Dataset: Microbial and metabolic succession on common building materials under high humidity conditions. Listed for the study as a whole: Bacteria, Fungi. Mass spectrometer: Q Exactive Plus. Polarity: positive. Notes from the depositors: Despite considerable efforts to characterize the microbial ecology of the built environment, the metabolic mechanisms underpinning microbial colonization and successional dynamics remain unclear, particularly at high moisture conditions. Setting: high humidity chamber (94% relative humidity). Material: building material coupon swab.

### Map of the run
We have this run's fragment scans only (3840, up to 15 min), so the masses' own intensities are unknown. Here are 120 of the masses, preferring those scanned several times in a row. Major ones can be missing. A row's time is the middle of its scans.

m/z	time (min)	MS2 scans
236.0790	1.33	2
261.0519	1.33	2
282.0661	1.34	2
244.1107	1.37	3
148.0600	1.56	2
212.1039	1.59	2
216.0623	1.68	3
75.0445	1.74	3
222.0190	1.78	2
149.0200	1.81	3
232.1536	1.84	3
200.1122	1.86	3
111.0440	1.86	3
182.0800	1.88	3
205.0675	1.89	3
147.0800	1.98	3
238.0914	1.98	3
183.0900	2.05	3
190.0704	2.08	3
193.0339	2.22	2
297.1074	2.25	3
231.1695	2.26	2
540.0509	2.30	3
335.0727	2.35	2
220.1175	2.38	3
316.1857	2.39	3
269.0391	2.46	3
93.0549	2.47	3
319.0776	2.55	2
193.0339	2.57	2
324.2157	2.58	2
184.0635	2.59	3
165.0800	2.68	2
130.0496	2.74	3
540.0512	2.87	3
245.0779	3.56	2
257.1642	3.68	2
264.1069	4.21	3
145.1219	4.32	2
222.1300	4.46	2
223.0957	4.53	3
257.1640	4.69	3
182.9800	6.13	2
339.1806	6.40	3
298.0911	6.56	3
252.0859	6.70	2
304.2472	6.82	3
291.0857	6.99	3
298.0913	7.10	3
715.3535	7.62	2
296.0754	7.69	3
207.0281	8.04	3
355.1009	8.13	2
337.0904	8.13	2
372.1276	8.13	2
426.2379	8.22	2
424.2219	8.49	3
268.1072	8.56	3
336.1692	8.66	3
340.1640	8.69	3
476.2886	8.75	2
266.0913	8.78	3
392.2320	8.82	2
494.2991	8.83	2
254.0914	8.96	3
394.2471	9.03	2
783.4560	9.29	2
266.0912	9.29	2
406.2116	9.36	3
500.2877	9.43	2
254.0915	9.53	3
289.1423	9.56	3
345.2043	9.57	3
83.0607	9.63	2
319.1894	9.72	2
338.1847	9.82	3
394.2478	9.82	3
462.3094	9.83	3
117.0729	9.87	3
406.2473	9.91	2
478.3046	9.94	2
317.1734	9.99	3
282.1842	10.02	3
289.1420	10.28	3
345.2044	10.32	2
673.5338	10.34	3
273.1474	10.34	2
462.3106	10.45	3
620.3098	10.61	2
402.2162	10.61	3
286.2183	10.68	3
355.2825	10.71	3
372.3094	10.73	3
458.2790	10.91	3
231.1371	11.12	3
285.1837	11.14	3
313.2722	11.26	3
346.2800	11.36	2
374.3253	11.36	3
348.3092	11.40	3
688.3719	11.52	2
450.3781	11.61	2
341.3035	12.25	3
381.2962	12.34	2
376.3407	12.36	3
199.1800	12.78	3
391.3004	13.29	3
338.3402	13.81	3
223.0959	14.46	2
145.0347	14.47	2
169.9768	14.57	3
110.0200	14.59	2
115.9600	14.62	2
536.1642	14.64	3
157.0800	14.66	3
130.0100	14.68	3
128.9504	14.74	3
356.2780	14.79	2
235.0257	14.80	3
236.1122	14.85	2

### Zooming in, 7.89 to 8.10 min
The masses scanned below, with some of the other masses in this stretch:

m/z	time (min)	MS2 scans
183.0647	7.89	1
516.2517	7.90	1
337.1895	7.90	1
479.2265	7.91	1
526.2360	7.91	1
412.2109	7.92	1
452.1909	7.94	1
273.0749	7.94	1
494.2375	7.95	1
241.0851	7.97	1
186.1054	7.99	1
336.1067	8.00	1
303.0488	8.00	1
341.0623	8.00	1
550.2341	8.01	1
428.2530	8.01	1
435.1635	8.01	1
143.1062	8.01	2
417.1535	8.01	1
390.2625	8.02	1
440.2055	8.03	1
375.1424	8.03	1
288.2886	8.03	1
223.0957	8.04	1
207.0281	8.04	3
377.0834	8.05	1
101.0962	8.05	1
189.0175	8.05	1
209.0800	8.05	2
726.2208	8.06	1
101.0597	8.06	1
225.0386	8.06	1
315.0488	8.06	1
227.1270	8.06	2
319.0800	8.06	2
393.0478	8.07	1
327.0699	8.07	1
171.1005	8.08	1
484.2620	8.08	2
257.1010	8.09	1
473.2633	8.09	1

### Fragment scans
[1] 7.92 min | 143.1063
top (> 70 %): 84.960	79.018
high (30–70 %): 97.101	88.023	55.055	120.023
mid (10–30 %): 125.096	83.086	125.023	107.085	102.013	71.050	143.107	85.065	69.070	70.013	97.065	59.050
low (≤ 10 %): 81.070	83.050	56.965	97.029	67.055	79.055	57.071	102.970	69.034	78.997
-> C8H15O2+; most likely C8H14O2 as [M+H]+. No structure assigned.

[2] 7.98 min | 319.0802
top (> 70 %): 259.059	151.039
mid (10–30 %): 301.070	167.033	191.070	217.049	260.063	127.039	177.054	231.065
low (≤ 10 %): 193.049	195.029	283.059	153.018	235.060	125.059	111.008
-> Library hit: Octoketide 4b; C16H14O7; [M+H]+; Cc1cc(O)cc2c1C(=O)CC(O)(Cc1cc(=O)cc(O)o1)O2.
Assigned peaks: 301.070 C16H13O6+; 259.059 C14H11O5+; 217.049 C12H9O4+; 195.029 C9H7O5+; 193.049 C10H9O4+; 191.070 C11H11O3+; 153.018 C7H5O4+; 151.039 C8H7O3+; 127.039 C6H7O3+; 125.059 C7H9O2+; 111.008 C5H3O3+

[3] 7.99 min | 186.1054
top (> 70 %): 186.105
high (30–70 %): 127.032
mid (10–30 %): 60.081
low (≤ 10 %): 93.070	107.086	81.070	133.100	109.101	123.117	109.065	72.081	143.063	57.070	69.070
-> Tentative composition C8H16N3S+. (p = 0.76).
Assigned peaks: 186.105 C8H16N3S+ precursor; 143.063 C6H11N2S+; 127.032 C5H7N2S+; 93.070 C7H9+; 81.070 C6H9+; 72.081 C4H10N+; 69.070 C5H9+; 60.081 C3H10N+; 57.070 C4H9+

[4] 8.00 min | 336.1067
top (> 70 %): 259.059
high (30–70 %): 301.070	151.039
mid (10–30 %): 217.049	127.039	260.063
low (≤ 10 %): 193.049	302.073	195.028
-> Comes out with scan 2, and the two masses fit one molecule, C16H14O7, as [M+H]+ there and [M+NH4]+ here. That would make the ion C16H18NO7+.
Assigned peaks: 301.070 C16H13O6+; 259.059 C14H11O5+; 217.049 C12H9O4+; 195.028 C9H7O5+; 193.049 C10H9O4+; 151.039 C8H7O3+; 127.039 C6H7O3+

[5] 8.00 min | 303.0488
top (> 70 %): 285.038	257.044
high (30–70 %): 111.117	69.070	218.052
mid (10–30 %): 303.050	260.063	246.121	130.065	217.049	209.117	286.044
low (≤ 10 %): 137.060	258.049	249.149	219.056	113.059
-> The ion is C15H11O7+. (p = 0.99).
Assigned peaks: 303.050 C15H11O7+ precursor; 285.038 C15H9O6+; 257.044 C14H9O5+; 217.049 C12H9O4+

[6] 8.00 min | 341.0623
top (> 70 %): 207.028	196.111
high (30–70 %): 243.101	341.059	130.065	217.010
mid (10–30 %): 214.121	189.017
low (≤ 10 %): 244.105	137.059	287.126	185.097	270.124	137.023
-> Comes out with scan 2, and together they fit one molecule, C16H14O7, as [M+H]+ there and [M+Na]+ here. So this ion is probably C16H14NaO7+.

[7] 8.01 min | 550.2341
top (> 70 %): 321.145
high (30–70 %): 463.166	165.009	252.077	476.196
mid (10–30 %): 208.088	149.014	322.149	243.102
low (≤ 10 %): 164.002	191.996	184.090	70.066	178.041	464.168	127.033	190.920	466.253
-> Tentative composition C28H37N3NaO5S+. (p = 0.51).
Assigned peaks: 476.196 C25H31N3NaO3S+; 466.253 C27H36N3O2S+; 463.166 C24H28N2NaO4S+; 191.996 C5H6NO5S+; 184.090 C8H14N3S+; 165.009 C5H6N2NaOS+; 164.002 C4H6NO4S+; 149.014 C5H6N2NaS+; 127.033 C5H7N2S+; 70.066 C4H8N+
Structure candidates for C28H37N3O5S [M+Na]+, most likely first: 0.44 CC(C)CC(NC(=O)N1CCOCC1)C(=O)NC(C=CS(=O)(=O)c1ccccc1)CCc1ccccc1; 0.56 other

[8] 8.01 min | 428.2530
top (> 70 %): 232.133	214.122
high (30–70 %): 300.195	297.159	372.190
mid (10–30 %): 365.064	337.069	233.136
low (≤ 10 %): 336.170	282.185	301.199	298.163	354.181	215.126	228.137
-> C24H34N3O4+; most likely C24H33N3O4 as [M+H]+. No structure assigned. (p = 0.96).
Assigned peaks: 372.190 C20H26N3O4+; 354.181 C20H24N3O3+; 300.195 C19H26NO2+; 297.159 C18H21N2O2+; 282.185 C19H24NO+; 232.133 C14H18NO2+; 214.122 C14H16NO+
Structure candidates for C24H33N3O4 [M+H]+, most likely first: 0.08 C=CC(C)(C)c1[nH]c2c(CC(O)C(C)(C)O)cccc2c1CC1NC(=O)C(C)NC1=O; 0.05 Rubrumazine C, C=CC(C)(C)c1[nH]c2ccc(CC(O)C(C)(C)O)cc2c1CC1NC(=O)C(C)NC1=O; 0.87 other

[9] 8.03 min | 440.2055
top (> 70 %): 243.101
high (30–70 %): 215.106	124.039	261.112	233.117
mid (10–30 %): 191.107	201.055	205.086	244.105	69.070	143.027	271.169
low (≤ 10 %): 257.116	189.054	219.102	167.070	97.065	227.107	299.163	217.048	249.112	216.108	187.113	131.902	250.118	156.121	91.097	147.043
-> Tentative composition C25H30NO6+. (p = 0.74).
Assigned peaks: 271.169 C18H23O2+; 261.112 C15H17O4+; 257.116 C16H17O3+; 249.112 C14H17O4+; 243.101 C15H15O3+; 233.117 C14H17O3+; 227.107 C15H15O2+; 219.102 C13H15O3+; 215.106 C14H15O2+; 205.086 C12H13O3+; 201.055 C12H9O3+; 191.107 C12H15O2+; 189.054 C11H9O3+; 167.070 C9H11O3+; 147.043 C9H7O2+; 124.039 C6H6NO2+; 97.065 C6H9O+; 69.070 C5H9+

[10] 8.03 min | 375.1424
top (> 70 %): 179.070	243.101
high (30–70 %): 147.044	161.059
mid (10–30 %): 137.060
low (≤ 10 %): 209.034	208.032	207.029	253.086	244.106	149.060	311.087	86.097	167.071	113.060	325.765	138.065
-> Tentative composition C20H23O7+. (p = 0.84).
Assigned peaks: 253.086 C16H13O3+; 243.101 C15H15O3+; 207.029 C10H7O5+; 179.070 C10H11O3+; 167.071 C9H11O3+; 161.059 C10H9O2+; 149.060 C9H9O2+; 147.044 C9H7O2+; 137.060 C8H9O2+; 113.060 C6H9O2+

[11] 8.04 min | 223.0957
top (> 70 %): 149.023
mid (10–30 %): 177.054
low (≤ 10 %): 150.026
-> C12H15O4+; most likely C12H14O4 as [M+H]+. No structure assigned. (p = 0.85).
Assigned peaks: 177.054 C10H9O3+; 149.023 C8H5O3+
Structure candidates for C12H14O4 [M+H]+, most likely first: 0.48 Diethyl phthalate, CCOC(=O)c1ccccc1C(=O)OCC; 0.10 Monobutyl phthalate, CCCCOC(=O)c1ccccc1C(=O)O; 0.42 other

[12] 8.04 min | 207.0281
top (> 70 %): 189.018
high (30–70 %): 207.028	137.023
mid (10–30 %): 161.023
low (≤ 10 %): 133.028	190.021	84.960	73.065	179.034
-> The ion is C10H7O5+. (p = 1.00).
Assigned peaks: 207.028 C10H7O5+ precursor; 179.034 C9H7O4+; 161.023 C9H5O3+; 137.023 C7H5O3+; 133.028 C8H5O2+

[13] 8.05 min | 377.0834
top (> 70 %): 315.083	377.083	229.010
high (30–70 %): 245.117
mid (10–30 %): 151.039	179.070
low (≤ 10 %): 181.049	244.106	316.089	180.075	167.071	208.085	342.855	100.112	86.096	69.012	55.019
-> Tentative composition C16H18NaO9+. (p = 0.61).
Assigned peaks: 377.083 C16H18NaO9+ precursor; 315.083 C15H16NaO6+; 229.010 C10H6NaO5+; 181.049 C9H9O4+; 179.070 C10H11O3+; 167.071 C9H11O3+; 151.039 C8H7O3+

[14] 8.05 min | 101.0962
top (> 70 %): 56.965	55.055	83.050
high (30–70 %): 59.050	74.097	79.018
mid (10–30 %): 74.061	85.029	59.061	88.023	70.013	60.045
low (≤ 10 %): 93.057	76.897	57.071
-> Tentative composition C6H13O+. This scan alone may not settle the call. Much of the strong signal is not assigned to this ion.

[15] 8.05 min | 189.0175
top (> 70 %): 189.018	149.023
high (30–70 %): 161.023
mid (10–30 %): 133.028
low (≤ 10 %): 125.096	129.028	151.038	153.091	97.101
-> Tentative composition C10H5O4+. (p = 0.58).
Assigned peaks: 189.018 C10H5O4+ precursor; 161.023 C9H5O3+; 133.028 C8H5O2+

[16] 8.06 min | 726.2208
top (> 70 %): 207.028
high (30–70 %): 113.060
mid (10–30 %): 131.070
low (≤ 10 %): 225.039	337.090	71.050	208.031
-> Tentative composition C32H40NO18+. (p = 0.51).
Assigned peaks: 225.039 C10H9O6+; 207.028 C10H7O5+; 131.070 C6H11O3+; 113.060 C6H9O2+; 71.050 C4H7O+

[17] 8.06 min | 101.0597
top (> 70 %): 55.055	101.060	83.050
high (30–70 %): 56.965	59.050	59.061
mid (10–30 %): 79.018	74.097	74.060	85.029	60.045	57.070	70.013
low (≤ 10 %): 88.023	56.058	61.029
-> C5H9O2+; most likely C5H8O2 as [M+H]+. No structure assigned. (p = 0.98).
Assigned peaks: 101.060 C5H9O2+ precursor; 85.029 C4H5O2+; 83.050 C5H7O+; 61.029 C2H5O2+; 59.050 C3H7O+; 57.070 C4H9+; 55.055 C4H7+
Structure candidates for C5H8O2 [M+H]+, most likely first: 0.35 Acetylacetone, CC(=O)CC(C)=O; 0.10 4-Oxopentanal, CC(=O)CCC=O; 0.09 Glutaraldehyde, O=CCCCC=O; 0.46 other

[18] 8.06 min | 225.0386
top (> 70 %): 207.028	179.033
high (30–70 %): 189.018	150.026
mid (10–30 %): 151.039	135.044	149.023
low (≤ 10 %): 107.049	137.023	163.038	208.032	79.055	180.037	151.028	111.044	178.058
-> C10H9O6+; most likely C10H8O6 as [M+H]+. No structure assigned. (p = 0.99).
Assigned peaks: 207.028 C10H7O5+; 179.033 C9H7O4+; 163.038 C9H7O3+; 151.039 C8H7O3+; 149.023 C8H5O3+; 137.023 C7H5O3+; 135.044 C8H7O2+; 111.044 C6H7O2+; 107.049 C7H7O+; 79.055 C6H7+

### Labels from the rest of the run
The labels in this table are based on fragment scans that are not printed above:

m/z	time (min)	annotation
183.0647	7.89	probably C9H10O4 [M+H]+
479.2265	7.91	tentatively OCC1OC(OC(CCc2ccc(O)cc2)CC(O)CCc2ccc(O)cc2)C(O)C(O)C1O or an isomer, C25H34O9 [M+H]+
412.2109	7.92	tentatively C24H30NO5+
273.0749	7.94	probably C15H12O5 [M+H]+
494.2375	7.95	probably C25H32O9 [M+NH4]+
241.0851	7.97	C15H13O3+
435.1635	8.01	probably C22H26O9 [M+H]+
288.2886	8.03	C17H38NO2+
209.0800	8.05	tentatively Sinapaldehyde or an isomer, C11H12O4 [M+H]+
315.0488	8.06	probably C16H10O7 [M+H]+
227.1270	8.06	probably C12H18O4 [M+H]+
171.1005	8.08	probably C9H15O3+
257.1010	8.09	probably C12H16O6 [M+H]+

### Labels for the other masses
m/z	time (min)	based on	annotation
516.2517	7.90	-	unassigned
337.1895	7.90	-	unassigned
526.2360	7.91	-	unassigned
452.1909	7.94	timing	probably [M+NH4]+ of the molecule that gives 435.1635 (C22H26O9)
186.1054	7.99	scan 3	tentatively C8H16N3S+
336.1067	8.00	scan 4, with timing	probably [M+NH4]+ of the molecule that gives 319.0800 (putatively Octoketide 4b)
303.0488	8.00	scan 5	C15H11O7+
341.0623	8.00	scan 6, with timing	probably [M+Na]+ of the molecule that gives 319.0800 (putatively Octoketide 4b)
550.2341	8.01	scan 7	tentatively C28H37N3NaO5S+
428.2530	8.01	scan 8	probably C24H33N3O4 [M+H]+
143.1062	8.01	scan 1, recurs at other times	probably C8H14O2 [M+H]+ (perhaps background, or a peak's tail)
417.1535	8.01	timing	probably [M+H-H2O]+ of the molecule that gives 435.1635 (C22H26O9)
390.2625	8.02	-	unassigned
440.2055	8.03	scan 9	tentatively C25H30NO6+
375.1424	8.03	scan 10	tentatively C20H23O7+
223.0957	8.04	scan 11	probably C12H14O4 [M+H]+
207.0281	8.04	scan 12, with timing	probably [M+H-H2O]+ of the molecule that gives 225.0386 (C10H8O6)
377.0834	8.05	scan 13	tentatively C16H18NaO9+
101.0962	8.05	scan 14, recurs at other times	tentatively C6H13O+ (the spectrum may be mixed) (perhaps background, or a peak's tail)
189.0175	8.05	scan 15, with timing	probably [M+H-2H2O]+ of the molecule that gives 225.0386 (C10H8O6)
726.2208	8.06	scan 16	tentatively C32H40NO18+
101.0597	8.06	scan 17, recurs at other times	probably C5H8O2 [M+H]+ (perhaps background, or a peak's tail)
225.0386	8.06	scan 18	probably C10H8O6 [M+H]+
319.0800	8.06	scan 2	putatively Octoketide 4b, C16H14O7 [M+H]+
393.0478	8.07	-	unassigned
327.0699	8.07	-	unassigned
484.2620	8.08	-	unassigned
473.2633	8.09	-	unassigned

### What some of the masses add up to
- At 8.01 min, 3 masses probably come from one molecule, C22H26O9: 435.1635 [M+H]+, 452.1909 [M+NH4]+ and 417.1535 [M+H-H2O]+.
- At 8.06 min, 3 masses probably come from one molecule, C10H8O6: 225.0386 [M+H]+, 207.0281 [M+H-H2O]+ and 189.0175 [M+H-2H2O]+.
- At 8.06 min, 3 masses probably come from one molecule, putatively Octoketide 4b (C16H14O7): 319.0800 [M+H]+, 341.0623 [M+Na]+ and 336.1067 [M+NH4]+.